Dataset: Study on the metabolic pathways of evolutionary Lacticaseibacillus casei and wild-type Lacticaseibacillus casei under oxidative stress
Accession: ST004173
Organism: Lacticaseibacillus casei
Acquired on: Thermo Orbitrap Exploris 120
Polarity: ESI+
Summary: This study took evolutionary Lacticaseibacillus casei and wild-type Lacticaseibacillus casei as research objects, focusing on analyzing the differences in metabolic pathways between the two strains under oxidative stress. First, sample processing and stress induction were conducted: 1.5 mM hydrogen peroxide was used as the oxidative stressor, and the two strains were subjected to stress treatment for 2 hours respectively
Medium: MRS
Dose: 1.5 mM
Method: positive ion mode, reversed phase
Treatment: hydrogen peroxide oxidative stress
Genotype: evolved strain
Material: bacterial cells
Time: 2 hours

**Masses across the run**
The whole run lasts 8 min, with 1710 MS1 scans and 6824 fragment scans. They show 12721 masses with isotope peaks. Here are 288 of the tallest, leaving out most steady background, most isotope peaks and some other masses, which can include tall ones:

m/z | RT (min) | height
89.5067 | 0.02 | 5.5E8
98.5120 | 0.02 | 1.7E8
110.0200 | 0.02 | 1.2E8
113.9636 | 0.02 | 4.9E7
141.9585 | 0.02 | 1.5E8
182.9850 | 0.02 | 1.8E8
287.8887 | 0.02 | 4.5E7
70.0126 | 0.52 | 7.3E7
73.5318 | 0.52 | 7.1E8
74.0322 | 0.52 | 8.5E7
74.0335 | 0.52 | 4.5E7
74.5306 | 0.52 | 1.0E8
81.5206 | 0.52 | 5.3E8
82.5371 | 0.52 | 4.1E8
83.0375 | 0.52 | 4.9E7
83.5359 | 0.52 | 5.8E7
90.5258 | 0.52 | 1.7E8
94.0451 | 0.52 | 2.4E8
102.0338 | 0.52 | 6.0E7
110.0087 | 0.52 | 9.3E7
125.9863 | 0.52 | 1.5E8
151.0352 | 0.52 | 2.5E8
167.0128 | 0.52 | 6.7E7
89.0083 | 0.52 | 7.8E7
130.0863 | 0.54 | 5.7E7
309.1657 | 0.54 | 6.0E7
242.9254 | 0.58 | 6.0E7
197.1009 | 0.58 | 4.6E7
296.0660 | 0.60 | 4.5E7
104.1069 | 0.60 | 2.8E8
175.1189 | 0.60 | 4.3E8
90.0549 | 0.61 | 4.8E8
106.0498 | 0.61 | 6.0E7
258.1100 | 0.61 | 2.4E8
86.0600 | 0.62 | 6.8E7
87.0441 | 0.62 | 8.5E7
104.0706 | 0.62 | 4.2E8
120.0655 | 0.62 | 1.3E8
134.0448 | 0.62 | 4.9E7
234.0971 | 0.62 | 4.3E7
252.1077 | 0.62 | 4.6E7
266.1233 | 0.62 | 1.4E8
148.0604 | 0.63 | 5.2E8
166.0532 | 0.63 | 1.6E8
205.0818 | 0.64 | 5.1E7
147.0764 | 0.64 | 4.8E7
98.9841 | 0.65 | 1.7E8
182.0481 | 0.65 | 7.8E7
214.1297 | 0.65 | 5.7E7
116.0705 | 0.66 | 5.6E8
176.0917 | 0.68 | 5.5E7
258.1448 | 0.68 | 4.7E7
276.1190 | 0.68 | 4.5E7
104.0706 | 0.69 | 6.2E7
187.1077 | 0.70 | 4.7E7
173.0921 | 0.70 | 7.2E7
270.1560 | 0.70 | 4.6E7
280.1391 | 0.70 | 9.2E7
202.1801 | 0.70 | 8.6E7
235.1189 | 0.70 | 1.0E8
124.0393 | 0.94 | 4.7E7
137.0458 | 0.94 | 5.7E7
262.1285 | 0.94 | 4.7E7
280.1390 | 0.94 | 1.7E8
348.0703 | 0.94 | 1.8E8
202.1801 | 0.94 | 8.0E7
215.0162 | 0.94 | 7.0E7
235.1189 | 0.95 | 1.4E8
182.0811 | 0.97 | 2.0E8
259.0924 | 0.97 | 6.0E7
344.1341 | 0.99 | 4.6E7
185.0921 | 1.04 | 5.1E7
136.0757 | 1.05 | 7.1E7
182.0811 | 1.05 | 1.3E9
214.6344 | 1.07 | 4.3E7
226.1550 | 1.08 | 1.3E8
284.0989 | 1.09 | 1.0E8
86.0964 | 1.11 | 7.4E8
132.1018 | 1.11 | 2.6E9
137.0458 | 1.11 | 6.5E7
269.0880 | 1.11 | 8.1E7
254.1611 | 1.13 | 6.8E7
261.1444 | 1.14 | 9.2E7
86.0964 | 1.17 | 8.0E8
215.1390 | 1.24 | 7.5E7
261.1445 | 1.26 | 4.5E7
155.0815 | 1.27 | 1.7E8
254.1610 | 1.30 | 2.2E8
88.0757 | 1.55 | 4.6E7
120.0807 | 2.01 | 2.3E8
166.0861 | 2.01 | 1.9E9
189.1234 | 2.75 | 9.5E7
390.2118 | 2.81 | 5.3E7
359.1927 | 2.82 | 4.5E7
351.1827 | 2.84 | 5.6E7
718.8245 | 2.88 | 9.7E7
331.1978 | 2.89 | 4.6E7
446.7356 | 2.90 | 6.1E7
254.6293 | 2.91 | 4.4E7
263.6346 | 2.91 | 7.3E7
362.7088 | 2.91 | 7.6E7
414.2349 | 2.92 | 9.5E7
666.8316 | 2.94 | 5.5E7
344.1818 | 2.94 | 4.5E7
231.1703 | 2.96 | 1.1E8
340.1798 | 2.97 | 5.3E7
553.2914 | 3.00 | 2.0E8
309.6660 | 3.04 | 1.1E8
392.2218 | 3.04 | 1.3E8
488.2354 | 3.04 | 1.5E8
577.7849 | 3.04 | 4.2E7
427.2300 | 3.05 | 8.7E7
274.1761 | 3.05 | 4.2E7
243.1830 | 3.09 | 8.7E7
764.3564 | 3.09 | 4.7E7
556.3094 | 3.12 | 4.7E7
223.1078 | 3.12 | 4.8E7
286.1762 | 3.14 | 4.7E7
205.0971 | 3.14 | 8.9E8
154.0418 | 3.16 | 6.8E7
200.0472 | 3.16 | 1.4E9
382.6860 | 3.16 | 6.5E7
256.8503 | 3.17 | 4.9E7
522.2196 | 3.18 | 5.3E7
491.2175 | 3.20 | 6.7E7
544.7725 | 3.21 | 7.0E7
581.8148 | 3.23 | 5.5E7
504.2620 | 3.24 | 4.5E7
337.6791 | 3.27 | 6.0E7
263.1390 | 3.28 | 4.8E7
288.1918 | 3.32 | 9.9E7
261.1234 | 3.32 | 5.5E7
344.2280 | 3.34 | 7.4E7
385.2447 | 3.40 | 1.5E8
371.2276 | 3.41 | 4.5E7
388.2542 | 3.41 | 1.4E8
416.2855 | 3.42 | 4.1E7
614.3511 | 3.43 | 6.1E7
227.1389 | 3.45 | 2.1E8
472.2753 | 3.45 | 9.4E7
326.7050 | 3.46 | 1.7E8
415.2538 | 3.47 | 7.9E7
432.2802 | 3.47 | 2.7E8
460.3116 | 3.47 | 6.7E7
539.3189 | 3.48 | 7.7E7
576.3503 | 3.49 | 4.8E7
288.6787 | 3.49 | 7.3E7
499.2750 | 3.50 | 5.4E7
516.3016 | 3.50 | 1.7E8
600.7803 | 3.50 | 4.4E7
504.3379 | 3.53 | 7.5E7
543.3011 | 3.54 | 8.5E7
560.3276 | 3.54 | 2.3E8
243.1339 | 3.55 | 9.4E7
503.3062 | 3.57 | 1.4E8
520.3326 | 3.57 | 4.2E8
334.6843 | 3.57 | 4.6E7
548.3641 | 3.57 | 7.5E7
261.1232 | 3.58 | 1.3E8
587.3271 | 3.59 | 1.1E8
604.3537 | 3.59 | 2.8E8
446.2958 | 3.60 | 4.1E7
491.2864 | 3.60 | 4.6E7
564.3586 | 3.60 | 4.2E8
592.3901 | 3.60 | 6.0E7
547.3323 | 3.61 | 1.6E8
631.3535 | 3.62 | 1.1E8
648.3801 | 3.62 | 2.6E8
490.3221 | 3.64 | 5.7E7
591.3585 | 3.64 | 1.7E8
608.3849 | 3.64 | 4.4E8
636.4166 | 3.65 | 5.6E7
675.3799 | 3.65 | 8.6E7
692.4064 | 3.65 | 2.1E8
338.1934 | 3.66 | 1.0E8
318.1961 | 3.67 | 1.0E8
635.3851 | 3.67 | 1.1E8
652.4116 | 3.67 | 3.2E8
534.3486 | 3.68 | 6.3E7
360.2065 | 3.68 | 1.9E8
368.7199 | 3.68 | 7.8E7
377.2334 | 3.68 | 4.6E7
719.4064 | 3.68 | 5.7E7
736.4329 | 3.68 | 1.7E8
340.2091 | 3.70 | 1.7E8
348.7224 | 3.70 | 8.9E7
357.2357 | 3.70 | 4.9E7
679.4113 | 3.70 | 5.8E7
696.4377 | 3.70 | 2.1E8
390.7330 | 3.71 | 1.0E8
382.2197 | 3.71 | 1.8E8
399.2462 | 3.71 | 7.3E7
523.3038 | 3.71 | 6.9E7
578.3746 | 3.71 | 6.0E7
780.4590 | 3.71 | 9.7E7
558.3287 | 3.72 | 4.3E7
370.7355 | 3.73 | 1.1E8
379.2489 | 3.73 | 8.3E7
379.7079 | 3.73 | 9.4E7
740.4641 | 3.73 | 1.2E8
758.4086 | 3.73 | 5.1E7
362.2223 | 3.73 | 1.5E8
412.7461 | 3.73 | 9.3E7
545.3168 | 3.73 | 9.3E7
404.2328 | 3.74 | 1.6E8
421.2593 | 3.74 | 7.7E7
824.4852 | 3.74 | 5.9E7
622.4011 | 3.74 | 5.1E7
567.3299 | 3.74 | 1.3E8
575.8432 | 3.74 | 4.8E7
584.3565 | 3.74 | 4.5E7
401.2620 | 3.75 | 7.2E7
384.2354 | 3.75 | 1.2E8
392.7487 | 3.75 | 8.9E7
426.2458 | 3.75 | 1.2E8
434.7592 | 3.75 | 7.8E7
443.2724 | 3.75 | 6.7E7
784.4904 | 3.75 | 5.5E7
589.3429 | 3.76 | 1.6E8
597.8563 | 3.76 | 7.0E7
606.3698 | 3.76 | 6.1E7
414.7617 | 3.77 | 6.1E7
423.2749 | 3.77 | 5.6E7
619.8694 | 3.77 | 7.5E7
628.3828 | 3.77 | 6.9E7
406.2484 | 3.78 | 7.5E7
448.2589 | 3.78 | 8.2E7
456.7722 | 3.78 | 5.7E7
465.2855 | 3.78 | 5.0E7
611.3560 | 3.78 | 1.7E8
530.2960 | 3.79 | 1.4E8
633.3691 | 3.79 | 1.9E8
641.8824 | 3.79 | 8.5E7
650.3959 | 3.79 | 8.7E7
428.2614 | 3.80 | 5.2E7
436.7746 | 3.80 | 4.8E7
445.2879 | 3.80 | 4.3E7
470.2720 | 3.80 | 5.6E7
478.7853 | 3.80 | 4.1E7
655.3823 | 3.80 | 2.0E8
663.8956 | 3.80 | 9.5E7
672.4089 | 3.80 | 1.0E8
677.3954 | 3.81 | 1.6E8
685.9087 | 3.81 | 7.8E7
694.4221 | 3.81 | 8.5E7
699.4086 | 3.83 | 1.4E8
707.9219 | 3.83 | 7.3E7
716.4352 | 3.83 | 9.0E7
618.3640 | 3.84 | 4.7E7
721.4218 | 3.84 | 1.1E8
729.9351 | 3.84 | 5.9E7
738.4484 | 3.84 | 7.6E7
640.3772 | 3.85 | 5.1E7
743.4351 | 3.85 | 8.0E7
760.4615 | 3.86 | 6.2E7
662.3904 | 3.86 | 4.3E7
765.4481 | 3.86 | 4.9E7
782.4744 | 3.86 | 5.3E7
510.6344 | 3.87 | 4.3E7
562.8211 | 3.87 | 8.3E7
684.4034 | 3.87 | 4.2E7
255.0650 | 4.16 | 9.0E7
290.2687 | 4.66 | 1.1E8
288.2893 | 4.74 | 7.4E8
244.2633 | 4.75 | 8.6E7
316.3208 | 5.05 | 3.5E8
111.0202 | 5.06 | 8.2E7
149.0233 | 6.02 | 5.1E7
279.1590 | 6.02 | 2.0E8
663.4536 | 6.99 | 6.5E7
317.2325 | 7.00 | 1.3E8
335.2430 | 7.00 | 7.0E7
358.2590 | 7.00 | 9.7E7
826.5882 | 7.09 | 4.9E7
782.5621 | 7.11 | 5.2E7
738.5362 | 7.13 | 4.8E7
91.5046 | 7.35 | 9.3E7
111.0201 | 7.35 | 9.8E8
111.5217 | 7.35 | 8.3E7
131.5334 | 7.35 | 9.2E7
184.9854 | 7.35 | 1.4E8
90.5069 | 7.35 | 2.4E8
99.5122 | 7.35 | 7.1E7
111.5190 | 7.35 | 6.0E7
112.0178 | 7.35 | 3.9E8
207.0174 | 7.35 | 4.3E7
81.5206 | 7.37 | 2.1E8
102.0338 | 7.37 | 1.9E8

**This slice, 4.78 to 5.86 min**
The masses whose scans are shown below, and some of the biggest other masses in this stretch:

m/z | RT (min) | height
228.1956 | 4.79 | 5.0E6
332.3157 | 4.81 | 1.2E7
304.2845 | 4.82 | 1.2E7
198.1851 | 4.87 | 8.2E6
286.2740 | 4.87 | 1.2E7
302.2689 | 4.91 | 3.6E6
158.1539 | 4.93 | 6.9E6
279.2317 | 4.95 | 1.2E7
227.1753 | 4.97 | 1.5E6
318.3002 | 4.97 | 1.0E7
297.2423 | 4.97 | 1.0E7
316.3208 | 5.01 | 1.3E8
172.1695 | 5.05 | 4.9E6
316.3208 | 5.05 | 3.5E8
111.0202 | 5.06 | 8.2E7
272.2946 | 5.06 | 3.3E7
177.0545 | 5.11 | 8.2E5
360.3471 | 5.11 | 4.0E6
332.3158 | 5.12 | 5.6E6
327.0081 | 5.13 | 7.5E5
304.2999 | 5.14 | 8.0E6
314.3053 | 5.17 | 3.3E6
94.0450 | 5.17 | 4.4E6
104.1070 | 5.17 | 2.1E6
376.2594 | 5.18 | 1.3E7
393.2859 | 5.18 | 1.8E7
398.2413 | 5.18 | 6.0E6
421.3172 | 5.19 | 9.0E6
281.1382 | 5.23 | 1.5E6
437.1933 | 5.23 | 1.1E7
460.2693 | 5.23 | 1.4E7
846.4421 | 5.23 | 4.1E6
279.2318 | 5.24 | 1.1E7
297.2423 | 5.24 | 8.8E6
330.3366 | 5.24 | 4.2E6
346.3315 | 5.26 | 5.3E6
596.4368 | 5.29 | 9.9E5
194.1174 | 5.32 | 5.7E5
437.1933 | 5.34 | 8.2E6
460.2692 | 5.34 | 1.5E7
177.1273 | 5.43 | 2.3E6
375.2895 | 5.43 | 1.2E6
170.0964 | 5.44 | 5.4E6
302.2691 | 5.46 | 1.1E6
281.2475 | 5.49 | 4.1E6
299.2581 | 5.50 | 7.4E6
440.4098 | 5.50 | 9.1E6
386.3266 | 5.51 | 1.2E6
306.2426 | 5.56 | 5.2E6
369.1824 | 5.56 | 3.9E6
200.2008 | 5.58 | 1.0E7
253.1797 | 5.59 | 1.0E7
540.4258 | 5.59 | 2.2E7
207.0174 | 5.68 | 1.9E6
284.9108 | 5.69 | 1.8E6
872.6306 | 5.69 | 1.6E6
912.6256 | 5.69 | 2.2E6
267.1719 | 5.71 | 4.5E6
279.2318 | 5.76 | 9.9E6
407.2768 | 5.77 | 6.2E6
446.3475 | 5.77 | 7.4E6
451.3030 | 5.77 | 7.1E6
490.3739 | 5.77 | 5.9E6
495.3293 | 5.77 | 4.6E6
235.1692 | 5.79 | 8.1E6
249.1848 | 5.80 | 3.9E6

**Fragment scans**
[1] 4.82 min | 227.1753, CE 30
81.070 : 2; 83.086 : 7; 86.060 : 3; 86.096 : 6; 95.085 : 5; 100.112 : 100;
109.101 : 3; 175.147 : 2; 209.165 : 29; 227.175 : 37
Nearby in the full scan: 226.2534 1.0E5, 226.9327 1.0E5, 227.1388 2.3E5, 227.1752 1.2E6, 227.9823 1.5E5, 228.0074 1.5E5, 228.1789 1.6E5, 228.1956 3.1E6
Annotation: Composition C12H23N2O2+; not identified further.
Peak assignments:
  m/z 83.086 C6H11+
  m/z 86.096 C5H12N+
  m/z 95.085 C7H11+
  m/z 100.112 C6H14N+
  m/z 209.165 C12H21N2O+
  m/z 227.175 C12H23N2O2+ (precursor)

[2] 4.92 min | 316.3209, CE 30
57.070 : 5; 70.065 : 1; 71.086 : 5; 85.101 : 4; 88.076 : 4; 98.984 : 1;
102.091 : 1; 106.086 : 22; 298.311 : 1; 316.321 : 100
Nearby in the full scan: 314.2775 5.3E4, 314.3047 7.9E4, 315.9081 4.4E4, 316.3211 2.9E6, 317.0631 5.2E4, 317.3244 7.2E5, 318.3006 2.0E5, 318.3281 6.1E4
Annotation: Composition C19H42NO2+; not identified further.
Peak assignments:
  m/z 57.070 C4H9+
  m/z 71.086 C5H11+
  m/z 85.101 C6H13+
  m/z 316.321 C19H42NO2+ (precursor)

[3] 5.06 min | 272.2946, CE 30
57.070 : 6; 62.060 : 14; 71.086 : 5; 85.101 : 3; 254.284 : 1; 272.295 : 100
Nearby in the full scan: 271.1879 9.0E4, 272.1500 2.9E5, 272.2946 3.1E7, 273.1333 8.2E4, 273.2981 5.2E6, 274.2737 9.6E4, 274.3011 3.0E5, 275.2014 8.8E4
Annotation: Likely formula C17H37NO ([M+H]+, ion C17H38NO+).
Chance of each structure for C17H37NO [M+H]+:
  CCCCCCCCCCCCCC(C)NCCO (in silico) (12%)
  2-pentadecoxyethanamine, CCCCCCCCCCCCCCCOCCN (10%)
  not listed (78%)
Peak assignments:
  m/z 57.070 C4H9+
  m/z 62.060 C2H8NO+
  m/z 71.086 C5H11+
  m/z 85.101 C6H13+
  m/z 272.295 C17H38NO+ (precursor)

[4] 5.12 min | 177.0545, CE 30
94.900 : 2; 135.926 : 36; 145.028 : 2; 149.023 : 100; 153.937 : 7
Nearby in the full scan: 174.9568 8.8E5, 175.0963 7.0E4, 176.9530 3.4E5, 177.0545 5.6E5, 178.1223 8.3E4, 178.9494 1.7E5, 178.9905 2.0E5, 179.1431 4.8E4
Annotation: Composition C10H9O3+; not identified further.
Chance of each structure for C10H10O4 [M+H-H2O]+:
  Monoethyl phthalate, CCOC(=O)c1ccccc1C(=O)O (26%)
  not listed (74%)
Peak assignments:
  m/z 149.023 C8H5O3+

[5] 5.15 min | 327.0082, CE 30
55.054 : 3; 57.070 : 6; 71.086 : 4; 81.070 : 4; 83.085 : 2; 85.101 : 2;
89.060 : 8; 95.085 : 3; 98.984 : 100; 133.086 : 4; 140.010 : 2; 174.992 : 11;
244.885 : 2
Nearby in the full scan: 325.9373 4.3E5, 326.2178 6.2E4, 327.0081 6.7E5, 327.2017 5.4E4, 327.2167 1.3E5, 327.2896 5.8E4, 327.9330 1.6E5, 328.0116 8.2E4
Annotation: Composition C9H19Cl3O4P+; not identified further. Class: Organic phosphoric acids and derivatives.
Chance of each structure for C9H18Cl3O4P [M+H]+:
  Tris(1-chloro-2-propyl)phosphate, CC(CCl)OP(=O)(OC(C)CCl)OC(C)CCl (28%)
  bis(1-chloropropan-2-yl) 2-chloropropyl phosphate, CC(Cl)COP(=O)(OC(C)CCl)OC(C)CCl (5%)
  Tris(2-chloropropyl) phosphate, CC(Cl)COP(=O)(OCC(C)Cl)OCC(C)Cl (4%)
  not listed (63%)
Peak assignments:
  m/z 57.070 C4H9+

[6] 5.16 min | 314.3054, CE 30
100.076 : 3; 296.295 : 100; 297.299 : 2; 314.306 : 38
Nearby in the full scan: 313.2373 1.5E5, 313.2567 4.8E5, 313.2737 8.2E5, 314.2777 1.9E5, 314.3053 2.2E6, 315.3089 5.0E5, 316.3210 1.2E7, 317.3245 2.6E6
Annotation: Likely formula C19H39NO2 ([M+H]+, ion C19H40NO2+).
Peak assignments:
  m/z 296.295 C19H38NO+
  m/z 314.306 C19H40NO2+ (precursor)

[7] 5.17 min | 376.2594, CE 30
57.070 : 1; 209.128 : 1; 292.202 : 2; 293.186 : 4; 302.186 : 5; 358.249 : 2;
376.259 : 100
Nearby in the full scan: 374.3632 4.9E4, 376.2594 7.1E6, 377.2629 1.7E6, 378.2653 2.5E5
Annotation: Composition C21H34N3O3+; not identified further.
Peak assignments:
  m/z 57.070 C4H9+
  m/z 209.128 C11H17N2O2+
  m/z 292.202 C16H26N3O2+
  m/z 293.186 C16H25N2O3+
  m/z 302.186 C17H24N3O2+
  m/z 358.249 C21H32N3O2+
  m/z 376.259 C21H34N3O3+ (precursor)

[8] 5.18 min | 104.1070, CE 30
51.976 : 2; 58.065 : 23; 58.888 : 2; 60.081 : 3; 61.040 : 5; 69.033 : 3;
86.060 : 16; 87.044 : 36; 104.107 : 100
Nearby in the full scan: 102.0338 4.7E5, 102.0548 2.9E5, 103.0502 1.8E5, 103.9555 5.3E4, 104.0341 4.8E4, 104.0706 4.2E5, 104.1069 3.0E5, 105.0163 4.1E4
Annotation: Composition C5H14NO+; not identified further. The spectrum may be mixed.

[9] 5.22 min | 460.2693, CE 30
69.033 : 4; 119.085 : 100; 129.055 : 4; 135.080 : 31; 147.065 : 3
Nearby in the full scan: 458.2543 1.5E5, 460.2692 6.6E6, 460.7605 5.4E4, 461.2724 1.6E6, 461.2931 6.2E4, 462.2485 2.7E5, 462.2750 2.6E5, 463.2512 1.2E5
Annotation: Formula only (level 4): ion C26H38NO6+; adduct uncertain.
Peak assignments:
  m/z 69.033 C4H5O+
  m/z 119.085 C9H11+
  m/z 129.055 C6H9O3+
  m/z 135.080 C9H11O+

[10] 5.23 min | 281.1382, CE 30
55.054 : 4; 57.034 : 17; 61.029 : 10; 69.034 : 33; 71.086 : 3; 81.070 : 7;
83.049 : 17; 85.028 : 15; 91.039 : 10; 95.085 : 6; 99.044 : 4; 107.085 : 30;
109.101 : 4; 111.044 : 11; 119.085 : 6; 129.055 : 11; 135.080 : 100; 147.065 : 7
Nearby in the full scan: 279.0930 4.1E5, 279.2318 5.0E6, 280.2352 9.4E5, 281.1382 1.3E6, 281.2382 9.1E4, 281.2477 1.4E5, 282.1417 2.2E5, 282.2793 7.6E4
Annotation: Composition C15H21O5+; not identified further.
Chance of each structure for C15H22O6 [M+H-H2O]+:
  Cc1ccc(C2OC(CO)C(O)C(C(O)CO)O2)cc1C (27%)
  Cc1ccc(C2OCC(O)C(C(O)C(O)CO)O2)cc1C (9%)
  Cc1ccc(C2OCC(O)C(C(O)C(O)CO)O2)c(C)c1 (7%)
  not listed (57%)
Peak assignments:
  m/z 57.034 C3H5O+
  m/z 61.029 C2H5O2+
  m/z 69.034 C4H5O+
  m/z 81.070 C6H9+
  m/z 83.049 C5H7O+
  m/z 85.028 C4H5O2+
  m/z 91.039 C3H7O3+
  m/z 95.085 C7H11+
  m/z 107.085 C8H11+
  m/z 109.101 C8H13+
  m/z 111.044 C6H7O2+
  m/z 119.085 C9H11+
  m/z 129.055 C6H9O3+
  m/z 135.080 C9H11O+
  m/z 147.065 C6H11O4+

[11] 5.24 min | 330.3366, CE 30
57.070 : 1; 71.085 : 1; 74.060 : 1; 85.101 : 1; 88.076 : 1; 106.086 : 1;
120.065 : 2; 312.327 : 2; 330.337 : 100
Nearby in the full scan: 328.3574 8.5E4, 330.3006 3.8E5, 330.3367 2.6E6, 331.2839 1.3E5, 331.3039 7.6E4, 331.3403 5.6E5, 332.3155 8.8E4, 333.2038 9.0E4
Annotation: Composition C20H44NO2+; not identified further.
Peak assignments:
  m/z 57.070 C4H9+
  m/z 71.085 C5H11+
  m/z 85.101 C6H13+
  m/z 330.337 C20H44NO2+ (precursor)

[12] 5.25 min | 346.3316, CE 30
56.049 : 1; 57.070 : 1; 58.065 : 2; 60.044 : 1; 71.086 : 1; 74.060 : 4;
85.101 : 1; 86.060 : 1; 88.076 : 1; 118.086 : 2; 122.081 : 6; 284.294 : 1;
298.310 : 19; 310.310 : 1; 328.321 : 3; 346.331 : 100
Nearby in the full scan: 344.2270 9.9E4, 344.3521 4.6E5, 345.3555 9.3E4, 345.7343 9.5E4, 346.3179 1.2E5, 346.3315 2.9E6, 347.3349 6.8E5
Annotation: Tentatively N,N-bis(2-hydroxyethyl)hexadecan-1-amine oxide, CCCCCCCCCCCCCCCC[N+]([O-])(CCO)CCO or a related isomer (C20H43NO3, [M+H]+). Class: Organonitrogen compounds.
Peak assignments:
  m/z 56.049 C3H6N+
  m/z 57.070 C4H9+
  m/z 58.065 C3H8N+
  m/z 60.044 C2H6NO+
  m/z 71.086 C5H11+
  m/z 74.060 C3H8NO+
  m/z 85.101 C6H13+
  m/z 86.060 C4H8NO+
  m/z 88.076 C4H10NO+
  m/z 118.086 C5H12NO2+
  m/z 122.081 C4H12NO3+
  m/z 298.310 C19H40NO+
  m/z 328.321 C20H42NO2+
  m/z 346.331 C20H44NO3+ (precursor)

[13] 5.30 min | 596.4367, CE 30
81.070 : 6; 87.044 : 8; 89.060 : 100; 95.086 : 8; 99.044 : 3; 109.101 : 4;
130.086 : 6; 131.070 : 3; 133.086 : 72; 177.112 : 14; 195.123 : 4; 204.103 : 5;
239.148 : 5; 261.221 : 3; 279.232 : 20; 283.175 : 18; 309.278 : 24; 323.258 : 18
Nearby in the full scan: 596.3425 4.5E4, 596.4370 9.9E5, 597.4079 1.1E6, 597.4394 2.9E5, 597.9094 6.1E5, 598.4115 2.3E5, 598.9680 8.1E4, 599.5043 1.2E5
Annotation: Composition C30H62NO10+; not identified further.
Peak assignments:
  m/z 81.070 C6H9+
  m/z 87.044 C4H7O2+
  m/z 89.060 C4H9O2+
  m/z 95.086 C7H11+
  m/z 109.101 C8H13+
  m/z 133.086 C6H13O3+
  m/z 177.112 C8H17O4+
  m/z 195.123 C8H19O5+
  m/z 204.103 C12H14NO2+
  m/z 239.148 C10H23O6+
  m/z 279.232 C18H31O2+
  m/z 283.175 C12H27O7+
  m/z 309.278 C20H37O2+
  m/z 323.258 C20H35O3+

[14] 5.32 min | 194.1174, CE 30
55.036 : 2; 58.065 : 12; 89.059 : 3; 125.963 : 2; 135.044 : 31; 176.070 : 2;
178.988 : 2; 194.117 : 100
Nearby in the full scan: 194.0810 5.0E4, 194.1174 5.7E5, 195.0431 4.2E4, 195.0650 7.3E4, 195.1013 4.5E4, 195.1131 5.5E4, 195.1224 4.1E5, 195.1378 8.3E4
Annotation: Mass differences fit C3H9N to 135.044. By mass alone: 58.065 C3H8N+. No confident formula. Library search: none.

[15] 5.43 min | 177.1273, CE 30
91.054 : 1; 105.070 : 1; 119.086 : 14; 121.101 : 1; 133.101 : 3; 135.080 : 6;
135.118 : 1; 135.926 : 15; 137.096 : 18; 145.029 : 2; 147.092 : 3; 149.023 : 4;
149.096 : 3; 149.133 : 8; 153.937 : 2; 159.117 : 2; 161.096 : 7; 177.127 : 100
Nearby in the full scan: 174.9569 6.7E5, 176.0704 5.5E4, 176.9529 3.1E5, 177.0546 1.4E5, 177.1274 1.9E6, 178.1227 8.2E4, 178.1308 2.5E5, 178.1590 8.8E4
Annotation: Composition C12H17O+; not identified further.
Peak assignments:
  m/z 91.054 C7H7+
  m/z 105.070 C8H9+
  m/z 119.086 C9H11+
  m/z 121.101 C9H13+
  m/z 133.101 C10H13+
  m/z 135.080 C9H11O+
  m/z 135.118 C10H15+
  m/z 137.096 C9H13O+
  m/z 149.096 C10H13O+
  m/z 149.133 C11H17+
  m/z 159.117 C12H15+
  m/z 161.096 C11H13O+
  m/z 177.127 C12H17O+ (precursor)

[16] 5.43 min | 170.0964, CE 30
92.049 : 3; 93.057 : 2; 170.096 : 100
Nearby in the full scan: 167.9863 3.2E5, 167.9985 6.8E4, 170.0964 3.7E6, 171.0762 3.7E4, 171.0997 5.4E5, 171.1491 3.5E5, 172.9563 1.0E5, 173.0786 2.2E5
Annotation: Composition C12H12N+; not identified further.
Peak assignments:
  m/z 92.049 C6H6N+
  m/z 93.057 C6H7N+•
  m/z 170.096 C12H12N+ (precursor)

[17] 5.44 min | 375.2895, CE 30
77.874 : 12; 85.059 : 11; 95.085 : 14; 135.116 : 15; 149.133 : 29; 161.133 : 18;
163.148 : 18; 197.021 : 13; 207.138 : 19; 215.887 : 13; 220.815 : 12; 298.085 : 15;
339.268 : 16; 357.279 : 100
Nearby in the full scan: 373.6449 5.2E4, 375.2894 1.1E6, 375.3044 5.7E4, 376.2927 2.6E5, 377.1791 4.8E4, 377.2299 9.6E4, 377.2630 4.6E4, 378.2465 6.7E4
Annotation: Composition C24H39O3+; not identified further.
Peak assignments:
  m/z 95.085 C7H11+
  m/z 135.116 C10H15+
  m/z 149.133 C11H17+
  m/z 161.133 C12H17+
  m/z 163.148 C12H19+
  m/z 207.138 C13H19O2+
  m/z 339.268 C24H35O+
  m/z 357.279 C24H37O2+

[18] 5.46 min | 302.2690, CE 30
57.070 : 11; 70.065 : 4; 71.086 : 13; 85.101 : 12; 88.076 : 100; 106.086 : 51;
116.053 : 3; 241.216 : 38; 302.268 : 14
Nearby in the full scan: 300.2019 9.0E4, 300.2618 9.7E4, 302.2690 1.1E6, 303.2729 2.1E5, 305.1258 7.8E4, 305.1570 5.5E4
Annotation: Likely formula C17H35NO3 ([M+H]+, ion C17H36NO3+).
Chance of each structure for C17H35NO3 [M+H]+:
  N,N-bis(2-hydroxyethyl)tridecanamide, CCCCCCCCCCCCC(=O)N(CCO)CCO (16%)
  not listed (84%)
Peak assignments:
  m/z 57.070 C4H9+
  m/z 71.086 C5H11+
  m/z 85.101 C6H13+
  m/z 88.076 C4H10NO+
  m/z 106.086 C4H12NO2+
  m/z 241.216 C15H29O2+
  m/z 302.268 C17H36NO3+ (precursor)

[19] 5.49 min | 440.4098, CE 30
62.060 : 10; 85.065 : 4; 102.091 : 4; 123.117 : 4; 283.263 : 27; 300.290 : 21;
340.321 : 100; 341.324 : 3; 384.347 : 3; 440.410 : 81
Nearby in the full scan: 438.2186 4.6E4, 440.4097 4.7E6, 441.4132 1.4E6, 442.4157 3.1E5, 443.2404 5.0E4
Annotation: Likely formula C27H53NO3 ([M+H]+, ion C27H54NO3+).
Chance of each structure for C27H53NO3 [M+H]+:
  CCCCCCCCCCCCCCCC(=O)OCCN1C(C)(C)CC(O)CC1(C)C (in silico) (20%)
  not listed (80%)
Peak assignments:
  m/z 62.060 C2H8NO+
  m/z 85.065 C5H9O+
  m/z 123.117 C9H15+
  m/z 283.263 C18H35O2+
  m/z 300.290 C18H38NO2+
  m/z 340.321 C21H42NO2+
  m/z 440.410 C27H54NO3+ (precursor)

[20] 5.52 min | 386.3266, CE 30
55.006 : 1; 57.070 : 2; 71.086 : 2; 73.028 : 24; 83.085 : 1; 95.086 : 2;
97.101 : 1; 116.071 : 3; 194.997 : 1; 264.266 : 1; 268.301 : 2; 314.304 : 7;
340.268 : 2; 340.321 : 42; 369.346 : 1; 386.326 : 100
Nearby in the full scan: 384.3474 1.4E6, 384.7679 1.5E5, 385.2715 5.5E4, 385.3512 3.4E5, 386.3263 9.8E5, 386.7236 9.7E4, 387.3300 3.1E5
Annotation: Ion formula probably C22H44NO4+.
Peak assignments:
  m/z 57.070 C4H9+
  m/z 71.086 C5H11+
  m/z 73.028 C3H5O2+
  m/z 116.071 C5H10NO2+
  m/z 268.301 C18H38N+
  m/z 314.304 C19H40NO2+
  m/z 340.321 C21H42NO2+
  m/z 386.326 C22H44NO4+ (precursor)

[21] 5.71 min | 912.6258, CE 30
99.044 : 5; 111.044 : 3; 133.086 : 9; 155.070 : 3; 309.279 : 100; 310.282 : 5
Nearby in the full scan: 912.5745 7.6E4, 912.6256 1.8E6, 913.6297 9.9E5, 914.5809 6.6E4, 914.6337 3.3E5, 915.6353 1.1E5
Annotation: Likely formula C46H86O16 ([M+NH4]+, ion C46H90NO16+).
Chance of each structure for C46H86O16 [M+NH4]+:
  CCCCCCCCC=CCCCCCCCC(=O)OCCOCCOCCOCCOCCOCCOCCOCCOCCOCCOCCOC(=O)CCCCC(=O)O (in silico) (16%)
  not listed (84%)
Peak assignments:
  m/z 99.044 C5H7O2+
  m/z 133.086 C6H13O3+
  m/z 309.279 C20H37O2+

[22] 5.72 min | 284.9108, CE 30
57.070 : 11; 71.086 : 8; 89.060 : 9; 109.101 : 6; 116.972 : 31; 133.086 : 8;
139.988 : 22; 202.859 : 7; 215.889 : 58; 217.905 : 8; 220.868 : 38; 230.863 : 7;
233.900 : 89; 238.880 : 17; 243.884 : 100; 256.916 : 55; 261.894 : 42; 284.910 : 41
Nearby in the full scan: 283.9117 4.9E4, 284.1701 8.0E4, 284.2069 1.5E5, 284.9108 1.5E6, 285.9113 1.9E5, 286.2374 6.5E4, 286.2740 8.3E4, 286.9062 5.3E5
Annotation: Reads as inorganic or metal-containing ion.

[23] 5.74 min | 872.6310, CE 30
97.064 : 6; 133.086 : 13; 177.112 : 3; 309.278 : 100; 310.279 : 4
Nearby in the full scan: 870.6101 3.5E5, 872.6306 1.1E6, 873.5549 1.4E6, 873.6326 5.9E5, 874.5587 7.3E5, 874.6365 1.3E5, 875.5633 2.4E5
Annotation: Likely formula C44H86O15 ([M+NH4]+, ion C44H90NO15+).
Chance of each structure for C44H86O15 [M+NH4]+:
  CCCCCCCCC=CCCCCCCCC(=O)OCCOCCOCCOCCOCCOCCOCCOCCOCCOCCOCCOCCOCCO (in silico) (20%)
  not listed (80%)
Peak assignments:
  m/z 133.086 C6H13O3+
  m/z 309.278 C20H37O2+

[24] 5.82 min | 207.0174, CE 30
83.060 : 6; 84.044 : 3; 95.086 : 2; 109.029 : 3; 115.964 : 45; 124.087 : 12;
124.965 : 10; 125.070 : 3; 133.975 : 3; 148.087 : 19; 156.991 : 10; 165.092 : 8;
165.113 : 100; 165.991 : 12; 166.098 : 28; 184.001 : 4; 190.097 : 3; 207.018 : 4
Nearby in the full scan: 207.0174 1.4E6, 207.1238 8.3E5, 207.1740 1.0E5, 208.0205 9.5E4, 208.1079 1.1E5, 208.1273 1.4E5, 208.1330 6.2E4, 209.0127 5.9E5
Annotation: By mass alone: 83.060 C4H7N2+. No confident formula. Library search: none.

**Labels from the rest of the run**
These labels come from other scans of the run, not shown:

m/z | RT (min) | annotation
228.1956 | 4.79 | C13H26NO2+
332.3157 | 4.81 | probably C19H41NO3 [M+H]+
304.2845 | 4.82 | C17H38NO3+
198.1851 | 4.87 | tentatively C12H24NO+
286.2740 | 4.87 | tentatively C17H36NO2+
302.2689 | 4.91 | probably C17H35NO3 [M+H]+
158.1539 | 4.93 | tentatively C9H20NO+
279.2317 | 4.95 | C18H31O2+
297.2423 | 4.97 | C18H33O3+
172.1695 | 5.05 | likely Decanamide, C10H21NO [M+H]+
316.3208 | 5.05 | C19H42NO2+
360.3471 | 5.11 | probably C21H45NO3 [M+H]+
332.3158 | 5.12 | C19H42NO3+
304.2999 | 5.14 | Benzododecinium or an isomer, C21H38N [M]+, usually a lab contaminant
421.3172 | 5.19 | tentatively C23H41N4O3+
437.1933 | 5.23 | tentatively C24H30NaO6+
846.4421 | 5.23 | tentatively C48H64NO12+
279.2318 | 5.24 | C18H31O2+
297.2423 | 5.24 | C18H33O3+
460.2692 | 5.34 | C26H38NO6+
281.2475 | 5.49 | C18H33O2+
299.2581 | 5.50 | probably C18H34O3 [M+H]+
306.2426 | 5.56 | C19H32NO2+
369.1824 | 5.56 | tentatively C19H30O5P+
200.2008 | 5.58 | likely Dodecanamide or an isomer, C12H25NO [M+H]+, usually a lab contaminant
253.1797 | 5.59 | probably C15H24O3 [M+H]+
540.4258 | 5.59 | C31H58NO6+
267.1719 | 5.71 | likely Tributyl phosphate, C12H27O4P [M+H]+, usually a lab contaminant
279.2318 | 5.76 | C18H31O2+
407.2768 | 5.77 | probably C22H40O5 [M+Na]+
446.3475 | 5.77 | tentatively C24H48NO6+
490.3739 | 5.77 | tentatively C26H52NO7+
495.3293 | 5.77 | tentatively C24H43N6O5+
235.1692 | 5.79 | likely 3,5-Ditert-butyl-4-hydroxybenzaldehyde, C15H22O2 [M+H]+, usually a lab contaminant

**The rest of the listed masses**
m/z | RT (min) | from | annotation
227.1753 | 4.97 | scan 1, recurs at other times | C12H23N2O2+ (perhaps background, or a peak's tail)
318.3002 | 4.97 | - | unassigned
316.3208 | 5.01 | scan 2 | C19H42NO2+
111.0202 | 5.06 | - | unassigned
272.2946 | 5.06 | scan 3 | probably C17H37NO [M+H]+
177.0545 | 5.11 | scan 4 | C10H9O3+
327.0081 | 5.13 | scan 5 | C9H19Cl3O4P+
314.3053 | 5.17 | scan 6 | probably C19H39NO2 [M+H]+
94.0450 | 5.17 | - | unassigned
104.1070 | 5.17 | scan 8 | probably C5H14NO+ (the spectrum may be mixed)
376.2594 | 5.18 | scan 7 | C21H34N3O3+, which with 398.2413 and 393.2859 fits [M+H]+ of C21H33N3O3
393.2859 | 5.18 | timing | probably [M+NH4]+ of the molecule that gives 376.2594 (C21H33N3O3)
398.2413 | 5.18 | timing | probably [M+Na]+ of the molecule that gives 376.2594 (C21H33N3O3)
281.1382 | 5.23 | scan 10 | C15H21O5+
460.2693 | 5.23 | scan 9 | C26H38NO6+
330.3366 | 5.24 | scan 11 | C20H44NO2+
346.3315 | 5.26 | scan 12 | tentatively N,N-bis(2-hydroxyethyl)hexadecan-1-amine oxide or an isomer, C20H43NO3 [M+H]+, usually a lab contaminant
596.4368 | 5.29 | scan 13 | C30H62NO10+
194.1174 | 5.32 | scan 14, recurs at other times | unassigned (perhaps background, or a peak's tail)
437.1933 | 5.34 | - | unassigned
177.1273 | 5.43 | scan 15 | C12H17O+
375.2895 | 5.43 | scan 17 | C24H39O3+
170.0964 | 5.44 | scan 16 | C12H12N+
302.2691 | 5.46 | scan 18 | probably C17H35NO3 [M+H]+
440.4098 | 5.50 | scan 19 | probably C27H53NO3 [M+H]+
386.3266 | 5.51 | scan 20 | tentatively C22H44NO4+
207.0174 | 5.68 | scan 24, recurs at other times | unassigned (perhaps background, or a peak's tail)
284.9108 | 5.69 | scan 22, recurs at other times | probably an inorganic or metal-containing ion (perhaps background, or a peak's tail)
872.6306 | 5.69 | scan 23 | probably C44H86O15 [M+NH4]+
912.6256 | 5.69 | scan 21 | probably C46H86O16 [M+NH4]+
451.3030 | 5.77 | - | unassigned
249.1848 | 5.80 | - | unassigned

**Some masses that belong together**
- At 5.18 min, 3 masses probably come from one molecule, C21H33N3O3: 376.2594 [M+H]+, 398.2413 [M+Na]+ and 393.2859 [M+NH4]+.